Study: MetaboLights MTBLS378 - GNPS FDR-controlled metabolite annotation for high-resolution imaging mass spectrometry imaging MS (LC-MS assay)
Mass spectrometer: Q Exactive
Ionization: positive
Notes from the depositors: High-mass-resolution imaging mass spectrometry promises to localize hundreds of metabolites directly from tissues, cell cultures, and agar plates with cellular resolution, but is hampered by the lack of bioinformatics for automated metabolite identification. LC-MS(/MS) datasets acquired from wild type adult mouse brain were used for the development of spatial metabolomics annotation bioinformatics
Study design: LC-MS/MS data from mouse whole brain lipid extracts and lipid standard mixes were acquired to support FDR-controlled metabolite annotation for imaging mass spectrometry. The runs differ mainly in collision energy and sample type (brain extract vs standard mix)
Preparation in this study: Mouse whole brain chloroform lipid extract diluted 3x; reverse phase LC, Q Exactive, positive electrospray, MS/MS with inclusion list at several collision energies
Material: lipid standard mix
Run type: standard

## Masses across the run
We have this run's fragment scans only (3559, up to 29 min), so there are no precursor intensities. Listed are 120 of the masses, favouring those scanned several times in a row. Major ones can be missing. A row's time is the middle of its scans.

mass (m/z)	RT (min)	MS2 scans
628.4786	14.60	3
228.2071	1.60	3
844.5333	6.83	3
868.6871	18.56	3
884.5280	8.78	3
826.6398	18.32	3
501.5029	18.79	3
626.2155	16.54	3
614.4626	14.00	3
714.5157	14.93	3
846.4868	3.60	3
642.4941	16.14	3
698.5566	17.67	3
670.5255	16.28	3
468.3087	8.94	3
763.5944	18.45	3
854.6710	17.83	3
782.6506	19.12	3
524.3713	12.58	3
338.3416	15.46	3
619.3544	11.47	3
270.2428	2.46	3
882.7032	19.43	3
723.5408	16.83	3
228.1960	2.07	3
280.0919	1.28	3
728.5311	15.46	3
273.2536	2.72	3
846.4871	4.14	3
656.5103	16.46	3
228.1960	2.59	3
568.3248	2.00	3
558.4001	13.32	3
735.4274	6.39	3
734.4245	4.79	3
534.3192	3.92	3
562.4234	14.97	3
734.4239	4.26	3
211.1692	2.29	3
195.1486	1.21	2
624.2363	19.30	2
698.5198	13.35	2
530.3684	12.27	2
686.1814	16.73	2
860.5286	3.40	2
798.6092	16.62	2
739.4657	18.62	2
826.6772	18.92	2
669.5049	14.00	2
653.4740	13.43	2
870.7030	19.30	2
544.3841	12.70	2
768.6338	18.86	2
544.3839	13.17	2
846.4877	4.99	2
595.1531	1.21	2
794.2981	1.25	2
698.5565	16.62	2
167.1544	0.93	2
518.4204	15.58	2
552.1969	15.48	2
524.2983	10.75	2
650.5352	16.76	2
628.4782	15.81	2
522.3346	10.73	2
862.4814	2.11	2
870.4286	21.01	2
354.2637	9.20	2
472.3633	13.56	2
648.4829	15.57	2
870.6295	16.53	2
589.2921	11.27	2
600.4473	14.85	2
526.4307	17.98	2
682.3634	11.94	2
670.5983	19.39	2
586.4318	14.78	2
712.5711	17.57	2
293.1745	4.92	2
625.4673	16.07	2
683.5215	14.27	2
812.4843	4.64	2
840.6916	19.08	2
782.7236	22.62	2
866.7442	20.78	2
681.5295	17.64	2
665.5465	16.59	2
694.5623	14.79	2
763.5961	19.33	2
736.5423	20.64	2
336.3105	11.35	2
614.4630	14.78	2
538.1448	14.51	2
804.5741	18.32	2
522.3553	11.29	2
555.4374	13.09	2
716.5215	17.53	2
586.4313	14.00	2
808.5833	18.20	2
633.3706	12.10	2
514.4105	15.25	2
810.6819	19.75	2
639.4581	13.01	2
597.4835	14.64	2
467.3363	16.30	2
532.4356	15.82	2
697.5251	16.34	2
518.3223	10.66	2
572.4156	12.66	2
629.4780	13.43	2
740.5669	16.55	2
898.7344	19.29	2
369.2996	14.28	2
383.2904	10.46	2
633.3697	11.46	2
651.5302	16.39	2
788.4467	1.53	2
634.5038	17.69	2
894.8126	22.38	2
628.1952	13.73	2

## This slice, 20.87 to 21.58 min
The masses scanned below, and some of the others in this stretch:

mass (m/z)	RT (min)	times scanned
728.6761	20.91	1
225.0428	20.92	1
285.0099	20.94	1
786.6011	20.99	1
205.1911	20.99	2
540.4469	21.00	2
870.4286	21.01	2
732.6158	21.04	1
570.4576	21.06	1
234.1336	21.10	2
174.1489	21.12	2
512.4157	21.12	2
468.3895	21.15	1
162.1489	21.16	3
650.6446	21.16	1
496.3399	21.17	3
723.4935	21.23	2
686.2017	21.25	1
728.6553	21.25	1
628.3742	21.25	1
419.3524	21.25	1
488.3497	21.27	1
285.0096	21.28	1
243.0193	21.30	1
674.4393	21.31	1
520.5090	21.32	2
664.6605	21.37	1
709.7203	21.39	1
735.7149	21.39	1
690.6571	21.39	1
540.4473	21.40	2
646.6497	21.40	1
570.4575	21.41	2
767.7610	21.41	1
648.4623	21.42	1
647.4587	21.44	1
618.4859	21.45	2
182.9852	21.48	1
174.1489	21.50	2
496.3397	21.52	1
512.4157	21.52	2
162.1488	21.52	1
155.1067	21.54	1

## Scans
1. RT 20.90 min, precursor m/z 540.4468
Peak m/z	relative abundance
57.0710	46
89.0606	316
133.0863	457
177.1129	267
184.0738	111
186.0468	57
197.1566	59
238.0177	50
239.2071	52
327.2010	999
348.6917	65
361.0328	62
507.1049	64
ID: Tentatively CCCCCCCCCCCCCCOCCOCCOCCOCCOCCOCCOCCO or a related isomer (C28H58O8, [M+NH4]+). (p = 0.58). Likely class: Organooxygen compounds.
Fragment ions:
57.0710 = C4H9+
327.2010 = C14H31O8+

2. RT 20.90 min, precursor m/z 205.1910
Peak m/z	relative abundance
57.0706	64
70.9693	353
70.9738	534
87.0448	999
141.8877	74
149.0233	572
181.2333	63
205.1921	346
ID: Low-mass fragments fit 57.0706 C4H9+.

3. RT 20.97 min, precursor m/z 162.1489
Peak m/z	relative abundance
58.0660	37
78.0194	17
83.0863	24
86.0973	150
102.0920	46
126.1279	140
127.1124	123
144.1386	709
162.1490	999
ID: The ion is C8H20NO2+. (p = 0.99).
Fragment ions:
58.0660 = C3H8N+
86.0973 = C5H12N+ (C3H8O2 lost)
102.0920 = C5H12NO+ (C3H8O lost)
126.1279 = C8H16N+ (2 H2O lost)
127.1124 = C8H15O+ (H2O + NH3 lost)
144.1386 = C8H18NO+ (H2O lost)
162.1490 = C8H20NO2+ precursor

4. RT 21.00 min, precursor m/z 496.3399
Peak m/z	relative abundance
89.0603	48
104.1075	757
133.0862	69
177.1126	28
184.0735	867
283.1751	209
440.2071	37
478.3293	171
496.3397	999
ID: lysophosphatidylcholine; LPC 16:0; C24H50NO7P; [M+H]+.
Fragment ions:
104.1075 = C5H14NO+
478.3293 = C24H49NO6P+ (H2O lost)
496.3397 = C24H51NO7P+ precursor

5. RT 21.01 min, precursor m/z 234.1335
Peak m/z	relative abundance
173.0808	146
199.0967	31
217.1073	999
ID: The ion is C10H20NO5+. (p = 1.00).
Fragment ions:
173.0808 = C8H13O4+ (C2H7NO lost)
217.1073 = C10H17O5+ (NH3 lost)

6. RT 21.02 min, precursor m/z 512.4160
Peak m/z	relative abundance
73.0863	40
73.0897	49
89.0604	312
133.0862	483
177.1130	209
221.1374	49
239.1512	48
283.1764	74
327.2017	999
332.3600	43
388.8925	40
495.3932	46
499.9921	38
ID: Likely formula C26H54O8 ([M+NH4]+, ion C26H58NO8+). (p = 0.96). Likely class: Organooxygen compounds.
Fragment ions:
89.0604 = C4H9O2+
133.0862 = C6H13O3+
177.1130 = C8H17O4+
283.1764 = C12H27O7+
327.2017 = C14H31O8+
Possible structures for C26H54O8 [M+NH4]+ (probability):
Dodecylheptaglycol, CCCCCCCCCCCCOCCOCCOCCOCCOCCOCCOCCO 0.18
CCCCCCCCCCC(C)OCCOCCOCCOCCOCCOCCOCCO (in silico) 0.07
CCCCCCCC(CCCC)OCCOCCOCCOCCOCCOCCOCCO 0.06
none of these 0.69

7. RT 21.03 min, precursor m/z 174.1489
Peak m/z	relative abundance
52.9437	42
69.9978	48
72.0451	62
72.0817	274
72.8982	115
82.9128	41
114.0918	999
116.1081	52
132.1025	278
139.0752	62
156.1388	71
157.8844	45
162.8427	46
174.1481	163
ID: Likely formula C9H19NO2 ([M+H]+, ion C9H20NO2+). (p = 0.96).
Fragment ions:
72.0451 = C3H6NO+
72.0817 = C4H10N+
114.0918 = C6H12NO+ (C3H8O lost)
116.1081 = C6H14NO+ (C3H6O lost)
132.1025 = C6H14NO2+ (C3H6 lost)
156.1388 = C9H18NO+ (H2O lost)
174.1481 = C9H20NO2+ precursor
Possible structures for C9H19NO2 [M+H]+ (probability):
CC(=O)CC(C)NC(C)(C)CO (in silico) 0.14
none of these 0.86

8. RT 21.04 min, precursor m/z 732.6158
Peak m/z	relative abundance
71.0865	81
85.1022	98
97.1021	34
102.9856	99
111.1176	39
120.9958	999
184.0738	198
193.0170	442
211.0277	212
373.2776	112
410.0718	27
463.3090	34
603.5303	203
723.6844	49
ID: Ion formula probably C42H86NO6S+. (p = 0.68).
Fragment ions:
71.0865 = C5H11+
85.1022 = C6H13+
102.9856 = C3H3O2S+
120.9958 = C3H5O3S+
193.0170 = C6H9O5S+
211.0277 = C6H11O6S+
373.2776 = C21H41O3S+
Possible structures for C42H82O6S [M+NH4]+ (probability):
octadecyl 3-(3-octadecoxy-3-oxopropyl)sulfonylpropanoate, CCCCCCCCCCCCCCCCCCOC(=O)CCS(=O)(=O)CCC(=O)OCCCCCCCCCCCCCCCCCC 0.24
none of these 0.76

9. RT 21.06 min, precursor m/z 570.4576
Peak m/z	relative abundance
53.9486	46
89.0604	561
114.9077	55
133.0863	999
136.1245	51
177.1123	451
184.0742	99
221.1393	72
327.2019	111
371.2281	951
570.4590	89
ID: Likely formula C29H60O9 ([M+NH4]+, ion C29H64NO9+). (p = 0.92).
Fragment ions:
89.0604 = C4H9O2+
133.0863 = C6H13O3+
177.1123 = C8H17O4+
221.1393 = C10H21O5+
327.2019 = C14H31O8+
371.2281 = C16H35O9+
570.4590 = C29H64NO9+ precursor
Possible structures for C29H60O9 [M+NH4]+ (probability):
CCCCCCCCCCCC(C)OCCOCCOCCOCCOCCOCCOCCOCCO 0.23
CCCCCCCCCCCCCOCCOCCOCCOCCOCCOCCOCCOCCO 0.06
CCCCCCC(CCCCCC)OCCOCCOCCOCCOCCOCCOCCOCCO (in silico) 0.03
none of these 0.68

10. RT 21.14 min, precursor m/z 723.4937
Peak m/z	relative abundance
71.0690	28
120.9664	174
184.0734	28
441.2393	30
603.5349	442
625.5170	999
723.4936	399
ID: Likely formula C39H73O8P ([M+Na]+, ion C39H73NaO8P+). (p = 0.97).
Fragment ions:
603.5349 = C37H72NaO4+
625.5170 = C39H70NaO4+ (H3PO4 lost)
723.4936 = C39H73NaO8P+ precursor

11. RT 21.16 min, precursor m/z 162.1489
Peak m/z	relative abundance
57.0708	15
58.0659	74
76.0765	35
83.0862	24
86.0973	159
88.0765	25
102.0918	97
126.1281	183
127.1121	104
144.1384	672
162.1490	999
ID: The ion is C8H20NO2+. (p = 0.99).
Fragment ions:
58.0659 = C3H8N+
76.0765 = C3H10NO+ (C5H10O lost)
86.0973 = C5H12N+ (C3H8O2 lost)
102.0918 = C5H12NO+ (C3H8O lost)
126.1281 = C8H16N+ (2 H2O lost)
127.1121 = C8H15O+ (H2O + NH3 lost)
144.1384 = C8H18NO+ (H2O lost)
162.1490 = C8H20NO2+ precursor

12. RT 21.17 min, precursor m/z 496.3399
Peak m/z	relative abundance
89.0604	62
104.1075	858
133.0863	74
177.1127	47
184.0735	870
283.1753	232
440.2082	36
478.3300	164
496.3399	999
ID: Level 3: LPC 16:0 | C24H50NO7P | [M+H]+. Branching and the place of the chain on the backbone are not determined.
Fragment ions:
104.1075 = C5H14NO+
478.3300 = C24H49NO6P+ (H2O lost)
496.3399 = C24H51NO7P+ precursor

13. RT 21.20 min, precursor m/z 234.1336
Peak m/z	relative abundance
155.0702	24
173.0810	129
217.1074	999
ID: The ion is C10H20NO5+. (p = 1.00).
Fragment ions:
173.0810 = C8H13O4+ (C2H7NO lost)
217.1074 = C10H17O5+ (NH3 lost)

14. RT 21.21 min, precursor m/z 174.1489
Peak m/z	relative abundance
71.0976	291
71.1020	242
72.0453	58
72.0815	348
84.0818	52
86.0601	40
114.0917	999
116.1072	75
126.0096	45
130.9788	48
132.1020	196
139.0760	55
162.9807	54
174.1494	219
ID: Likely formula C9H19NO2 ([M+H]+, ion C9H20NO2+). (p = 0.94).
Fragment ions:
72.0453 = C3H6NO+
72.0815 = C4H10N+
84.0818 = C5H10N+ (C4H10O2 lost)
86.0601 = C4H8NO+ (C5H12O lost)
114.0917 = C6H12NO+ (C3H8O lost)
116.1072 = C6H14NO+ (C3H6O lost)
132.1020 = C6H14NO2+ (C3H6 lost)
174.1494 = C9H20NO2+ precursor
Possible structures for C9H19NO2 [M+H]+ (probability):
CC(=O)CC(C)NC(C)(C)CO (in silico) 0.14
none of these 0.86

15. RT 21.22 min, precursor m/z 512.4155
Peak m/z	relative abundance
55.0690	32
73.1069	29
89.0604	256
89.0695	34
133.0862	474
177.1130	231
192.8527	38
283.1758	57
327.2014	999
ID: Likely formula C26H54O8 ([M+NH4]+, ion C26H58NO8+). (p = 0.95). Likely class: Organooxygen compounds.
Fragment ions:
89.0604 = C4H9O2+
133.0862 = C6H13O3+
177.1130 = C8H17O4+
283.1758 = C12H27O7+
327.2014 = C14H31O8+
Possible structures for C26H54O8 [M+NH4]+ (probability):
Dodecylheptaglycol, CCCCCCCCCCCCOCCOCCOCCOCCOCCOCCOCCO 0.18
CCCCCCCCCCC(C)OCCOCCOCCOCCOCCOCCOCCO (in silico) 0.07
CCCCCCCC(CCCC)OCCOCCOCCOCCOCCOCCOCCO 0.06
none of these 0.69

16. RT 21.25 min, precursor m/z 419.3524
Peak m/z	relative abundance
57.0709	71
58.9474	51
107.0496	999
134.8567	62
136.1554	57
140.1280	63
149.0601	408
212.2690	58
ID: Tentatively octadecyl 3-(4-hydroxyphenyl)propanoate, CCCCCCCCCCCCCCCCCCOC(=O)CCc1ccc(O)cc1 or a related isomer (C27H46O3, [M+H]+). (p = 0.51).
Fragment ions:
57.0709 = C4H9+
107.0496 = C7H7O+
149.0601 = C9H9O2+
Possible structures for C27H46O3 [M+H]+ (probability):
octadecyl 3-(4-hydroxyphenyl)propanoate, CCCCCCCCCCCCCCCCCCOC(=O)CCc1ccc(O)cc1 0.22
octadecyl 3-(2-hydroxyphenyl)propanoate, CCCCCCCCCCCCCCCCCCOC(=O)CCc1ccccc1O 0.22
none of these 0.56

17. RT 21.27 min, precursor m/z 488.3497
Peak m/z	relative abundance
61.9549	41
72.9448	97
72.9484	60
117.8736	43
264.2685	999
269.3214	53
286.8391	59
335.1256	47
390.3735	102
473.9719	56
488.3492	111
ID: Tentatively the lipid CerP 26:1;O2 (C26H52NO6P, [M+H-H2O]+). (p = 0.51).
Fragment ions:
264.2685 = C18H34N+
269.3214 = C19H41+
390.3735 = C26H48NO+ (H3PO4 lost)
488.3492 = C26H51NO5P+ precursor

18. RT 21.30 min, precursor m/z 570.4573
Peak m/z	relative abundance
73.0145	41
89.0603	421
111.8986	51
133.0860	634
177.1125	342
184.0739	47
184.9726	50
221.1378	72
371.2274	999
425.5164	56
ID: Likely formula C29H60O9 ([M+NH4]+, ion C29H64NO9+). (p = 0.92).
Fragment ions:
89.0603 = C4H9O2+
133.0860 = C6H13O3+
177.1125 = C8H17O4+
371.2274 = C16H35O9+
Possible structures for C29H60O9 [M+NH4]+ (probability):
CCCCCCCCCCCC(C)OCCOCCOCCOCCOCCOCCOCCOCCO 0.23
CCCCCCCCCCCCCOCCOCCOCCOCCOCCOCCOCCOCCO 0.06
CCCCCCC(CCCCCC)OCCOCCOCCOCCOCCOCCOCCOCCO (in silico) 0.03
none of these 0.68

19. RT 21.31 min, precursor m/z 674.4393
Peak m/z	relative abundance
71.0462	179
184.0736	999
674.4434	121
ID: Ion formula probably C35H65NO9P+. (p = 0.80)

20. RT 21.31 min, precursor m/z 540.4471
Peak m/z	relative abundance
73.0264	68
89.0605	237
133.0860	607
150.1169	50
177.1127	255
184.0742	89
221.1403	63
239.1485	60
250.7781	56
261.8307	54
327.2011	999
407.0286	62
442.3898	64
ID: Tentatively CCCCCCCCCCCCCCOCCOCCOCCOCCOCCOCCOCCO or a related isomer (C28H58O8, [M+NH4]+). (p = 0.57). Likely class: Organooxygen compounds.
Fragment ions:
239.1485 = C10H23O6+
327.2011 = C14H31O8+
442.3898 = C26H52NO4+

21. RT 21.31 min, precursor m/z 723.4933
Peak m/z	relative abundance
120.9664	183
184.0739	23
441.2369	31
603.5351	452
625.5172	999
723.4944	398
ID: Likely formula C39H73O8P ([M+Na]+, ion C39H73NaO8P+). (p = 0.97). Likely class: Glycerophospholipids.
Fragment ions:
603.5351 = C37H72NaO4+
625.5172 = C39H70NaO4+ (H3PO4 lost)
723.4944 = C39H73NaO8P+ precursor

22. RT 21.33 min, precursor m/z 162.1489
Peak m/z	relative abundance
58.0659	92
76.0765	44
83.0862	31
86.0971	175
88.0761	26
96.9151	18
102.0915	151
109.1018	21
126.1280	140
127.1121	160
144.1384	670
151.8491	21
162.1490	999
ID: The ion is C8H20NO2+. (p = 0.99).
Fragment ions:
58.0659 = C3H8N+
76.0765 = C3H10NO+ (C5H10O lost)
83.0862 = C6H11+
86.0971 = C5H12N+ (C3H8O2 lost)
102.0915 = C5H12NO+ (C3H8O lost)
126.1280 = C8H16N+ (2 H2O lost)
127.1121 = C8H15O+ (H2O + NH3 lost)
144.1384 = C8H18NO+ (H2O lost)
162.1490 = C8H20NO2+ precursor

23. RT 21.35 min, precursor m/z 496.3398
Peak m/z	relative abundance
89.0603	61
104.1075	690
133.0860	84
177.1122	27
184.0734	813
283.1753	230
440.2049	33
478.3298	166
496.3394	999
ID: Lipid: LPC 16:0 (C24H50NO7P, [M+H]+).
Fragment ions:
104.1075 = C5H14NO+
478.3298 = C24H49NO6P+ (H2O lost)
496.3394 = C24H51NO7P+ precursor

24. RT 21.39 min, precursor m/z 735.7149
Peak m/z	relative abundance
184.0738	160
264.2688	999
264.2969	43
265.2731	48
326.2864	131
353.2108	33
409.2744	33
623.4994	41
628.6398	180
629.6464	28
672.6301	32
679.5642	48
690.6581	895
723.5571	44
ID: Precursor loses C2H7N to 690.6581. Tentative formulas, best first: C50H91N2O+, score 0.19.

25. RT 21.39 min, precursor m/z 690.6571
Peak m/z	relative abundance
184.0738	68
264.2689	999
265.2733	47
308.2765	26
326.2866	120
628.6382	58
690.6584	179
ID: Tentative formulas, best first: C48H84NO+, score 0.55.

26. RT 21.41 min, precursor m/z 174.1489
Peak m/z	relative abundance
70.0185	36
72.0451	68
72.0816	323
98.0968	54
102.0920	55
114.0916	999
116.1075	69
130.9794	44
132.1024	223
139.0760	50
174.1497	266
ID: Likely formula C9H19NO2 ([M+H]+, ion C9H20NO2+). (p = 0.98).
Fragment ions:
72.0451 = C3H6NO+
72.0816 = C4H10N+
98.0968 = C6H12N+ (C3H8O2 lost)
102.0920 = C5H12NO+ (C4H8O lost)
114.0916 = C6H12NO+ (C3H8O lost)
116.1075 = C6H14NO+ (C3H6O lost)
132.1024 = C6H14NO2+ (C3H6 lost)
174.1497 = C9H20NO2+ precursor
Possible structures for C9H19NO2 [M+H]+ (probability):
CC(=O)CC(C)NC(C)(C)CO (in silico) 0.14
none of these 0.86

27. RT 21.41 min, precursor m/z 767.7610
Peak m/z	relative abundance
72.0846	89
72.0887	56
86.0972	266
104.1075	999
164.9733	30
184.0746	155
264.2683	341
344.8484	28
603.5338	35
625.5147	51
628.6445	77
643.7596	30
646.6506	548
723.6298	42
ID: Tentatively the lipid Cer 48:1;O3 (C48H95NO4, [M+NH4]+). (p = 0.51).
Fragment ions:
86.0972 = C5H12N+
104.1075 = C5H14NO+
264.2683 = C18H34N+

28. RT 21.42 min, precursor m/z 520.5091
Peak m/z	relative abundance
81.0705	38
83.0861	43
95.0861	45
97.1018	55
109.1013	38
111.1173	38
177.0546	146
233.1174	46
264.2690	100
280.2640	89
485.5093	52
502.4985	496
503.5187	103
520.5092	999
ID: The ion is C34H66NO2+. (p = 1.00).
Fragment ions:
81.0705 = C6H9+
83.0861 = C6H11+
95.0861 = C7H11+
97.1018 = C7H13+
109.1013 = C8H13+
111.1173 = C8H15+
264.2690 = C18H34N+
280.2640 = C18H34NO+
502.4985 = C34H64NO+ (H2O lost)
520.5092 = C34H66NO2+ precursor

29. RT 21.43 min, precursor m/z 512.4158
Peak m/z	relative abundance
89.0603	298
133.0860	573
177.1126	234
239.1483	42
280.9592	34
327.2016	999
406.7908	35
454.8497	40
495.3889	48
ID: Likely formula C26H54O8 ([M+NH4]+, ion C26H58NO8+). (p = 0.96). Likely class: Organooxygen compounds.
Fragment ions:
89.0603 = C4H9O2+
133.0860 = C6H13O3+
177.1126 = C8H17O4+
327.2016 = C14H31O8+
495.3889 = C26H55O8+ (NH3 lost)
Possible structures for C26H54O8 [M+NH4]+ (probability):
Dodecylheptaglycol, CCCCCCCCCCCCOCCOCCOCCOCCOCCOCCOCCO 0.18
CCCCCCCCCCC(C)OCCOCCOCCOCCOCCOCCOCCO (in silico) 0.07
CCCCCCCC(CCCC)OCCOCCOCCOCCOCCOCCOCCO 0.06
none of these 0.69

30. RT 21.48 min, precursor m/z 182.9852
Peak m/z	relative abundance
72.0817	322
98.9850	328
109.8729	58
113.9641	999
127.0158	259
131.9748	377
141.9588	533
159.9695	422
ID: Likely iron adduct ion: FeC5H7N2O2+. (p = 0.93)

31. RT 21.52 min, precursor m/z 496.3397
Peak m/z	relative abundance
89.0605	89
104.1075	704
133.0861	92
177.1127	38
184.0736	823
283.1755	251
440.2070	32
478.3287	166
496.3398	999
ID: Level 3: LPC 16:0 | C24H50NO7P | [M+H]+.
Fragment ions:
104.1075 = C5H14NO+
478.3287 = C24H49NO6P+ (H2O lost)
496.3398 = C24H51NO7P+ precursor

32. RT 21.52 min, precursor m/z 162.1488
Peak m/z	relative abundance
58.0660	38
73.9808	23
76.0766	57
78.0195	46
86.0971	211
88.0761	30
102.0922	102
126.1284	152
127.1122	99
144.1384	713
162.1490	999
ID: The ion is C8H20NO2+. (p = 0.99).
Fragment ions:
58.0660 = C3H8N+
76.0766 = C3H10NO+ (C5H10O lost)
86.0971 = C5H12N+ (C3H8O2 lost)
88.0761 = C4H10NO+ (C4H10O lost)
102.0922 = C5H12NO+ (C3H8O lost)
126.1284 = C8H16N+ (2 H2O lost)
127.1122 = C8H15O+ (H2O + NH3 lost)
144.1384 = C8H18NO+ (H2O lost)
162.1490 = C8H20NO2+ precursor

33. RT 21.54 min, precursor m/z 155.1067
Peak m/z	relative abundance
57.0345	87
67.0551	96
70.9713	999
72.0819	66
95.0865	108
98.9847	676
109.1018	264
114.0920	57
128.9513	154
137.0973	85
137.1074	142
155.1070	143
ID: Likely formula C9H14O2 ([M+H]+, ion C9H15O2+). Much of the strong signal is not assigned to this ion.

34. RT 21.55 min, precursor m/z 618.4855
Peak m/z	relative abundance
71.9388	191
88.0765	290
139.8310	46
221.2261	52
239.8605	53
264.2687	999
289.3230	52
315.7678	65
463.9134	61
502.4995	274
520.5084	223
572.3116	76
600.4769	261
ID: Probably CerP 34:1;O2, C34H68NO6P, as [M+H]+. (p = 0.76).
Fragment ions:
88.0765 = C4H10NO+
221.2261 = C16H29+
264.2687 = C18H34N+
520.5084 = C34H66NO2+ (H3PO4 lost)
600.4769 = C34H67NO5P+ (H2O lost)

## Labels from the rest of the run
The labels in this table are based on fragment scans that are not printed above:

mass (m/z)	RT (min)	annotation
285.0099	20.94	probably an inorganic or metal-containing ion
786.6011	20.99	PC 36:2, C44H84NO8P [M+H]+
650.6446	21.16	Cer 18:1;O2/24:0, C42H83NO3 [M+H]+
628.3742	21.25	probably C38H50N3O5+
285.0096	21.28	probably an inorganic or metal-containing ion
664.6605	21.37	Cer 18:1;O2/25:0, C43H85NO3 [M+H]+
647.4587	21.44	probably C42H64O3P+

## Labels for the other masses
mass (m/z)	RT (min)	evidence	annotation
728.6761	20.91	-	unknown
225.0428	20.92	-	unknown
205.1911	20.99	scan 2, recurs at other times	unknown (perhaps background, or a peak's tail)
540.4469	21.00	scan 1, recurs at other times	tentatively CCCCCCCCCCCCCCOCCOCCOCCOCCOCCOCCOCCO or an isomer, C28H58O8 [M+NH4]+, usually a lab contaminant (perhaps background, or a peak's tail)
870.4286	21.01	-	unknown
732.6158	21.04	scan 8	tentatively C42H86NO6S+
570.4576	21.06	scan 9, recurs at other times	probably C29H60O9 [M+NH4]+ (perhaps background, or a peak's tail)
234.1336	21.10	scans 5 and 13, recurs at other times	C10H20NO5+ (perhaps background, or a peak's tail)
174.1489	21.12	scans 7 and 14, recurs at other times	probably C9H19NO2 [M+H]+ (perhaps background, or a peak's tail)
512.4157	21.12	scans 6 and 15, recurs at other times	probably C26H54O8 [M+NH4]+ (perhaps background, or a peak's tail)
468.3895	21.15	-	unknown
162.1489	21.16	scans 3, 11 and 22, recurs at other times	C8H20NO2+ (perhaps background, or a peak's tail)
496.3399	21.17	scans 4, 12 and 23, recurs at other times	LPC 16:0, C24H50NO7P [M+H]+ (perhaps background, or a peak's tail)
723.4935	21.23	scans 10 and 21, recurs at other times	probably C39H73O8P [M+Na]+ (perhaps background, or a peak's tail)
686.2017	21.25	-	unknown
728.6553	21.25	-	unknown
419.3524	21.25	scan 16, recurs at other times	tentatively octadecyl 3-(4-hydroxyphenyl)propanoate or an isomer, C27H46O3 [M+H]+, usually a lab contaminant (perhaps background, or a peak's tail)
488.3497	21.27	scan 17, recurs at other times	tentatively CerP 26:1;O2, C26H52NO6P [M+H-H2O]+, often an added standard (perhaps background, or a peak's tail)
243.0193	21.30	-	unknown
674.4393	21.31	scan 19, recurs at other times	tentatively C35H65NO9P+ (perhaps background, or a peak's tail)
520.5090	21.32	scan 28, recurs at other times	C34H66NO2+ (perhaps background, or a peak's tail)
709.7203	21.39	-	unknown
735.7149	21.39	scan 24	unknown
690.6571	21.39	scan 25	unknown
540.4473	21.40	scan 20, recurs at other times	tentatively CCCCCCCCCCCCCCOCCOCCOCCOCCOCCOCCOCCO or an isomer, C28H58O8 [M+NH4]+, usually a lab contaminant (perhaps background, or a peak's tail)
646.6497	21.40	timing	probably [M+H-H2O]+ of the molecule that gives 664.6605 (Cer 18:1;O2/25:0)
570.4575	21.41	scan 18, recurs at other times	probably C29H60O9 [M+NH4]+ (perhaps background, or a peak's tail)
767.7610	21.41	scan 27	tentatively Cer 48:1;O3, C48H95NO4 [M+NH4]+
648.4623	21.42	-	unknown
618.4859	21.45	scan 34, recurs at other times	likely CerP 34:1;O2, C34H68NO6P [M+H]+ (perhaps background, or a peak's tail)
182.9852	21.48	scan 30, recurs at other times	probably an iron adduct ion (perhaps background, or a peak's tail)
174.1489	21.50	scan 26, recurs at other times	probably C9H19NO2 [M+H]+ (perhaps background, or a peak's tail)
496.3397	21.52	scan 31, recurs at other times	LPC 16:0, C24H50NO7P [M+H]+ (perhaps background, or a peak's tail)
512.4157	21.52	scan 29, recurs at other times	probably C26H54O8 [M+NH4]+ (perhaps background, or a peak's tail)
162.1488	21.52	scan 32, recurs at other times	C8H20NO2+ (perhaps background, or a peak's tail)
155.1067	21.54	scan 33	probably C9H14O2 [M+H]+ (the spectrum may be mixed)

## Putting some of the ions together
- At 21.37 min, 2 masses probably come from one molecule, Cer 18:1;O2/25:0 (C43H85NO3): 664.6605 [M+H]+ and 646.6497 [M+H-H2O]+.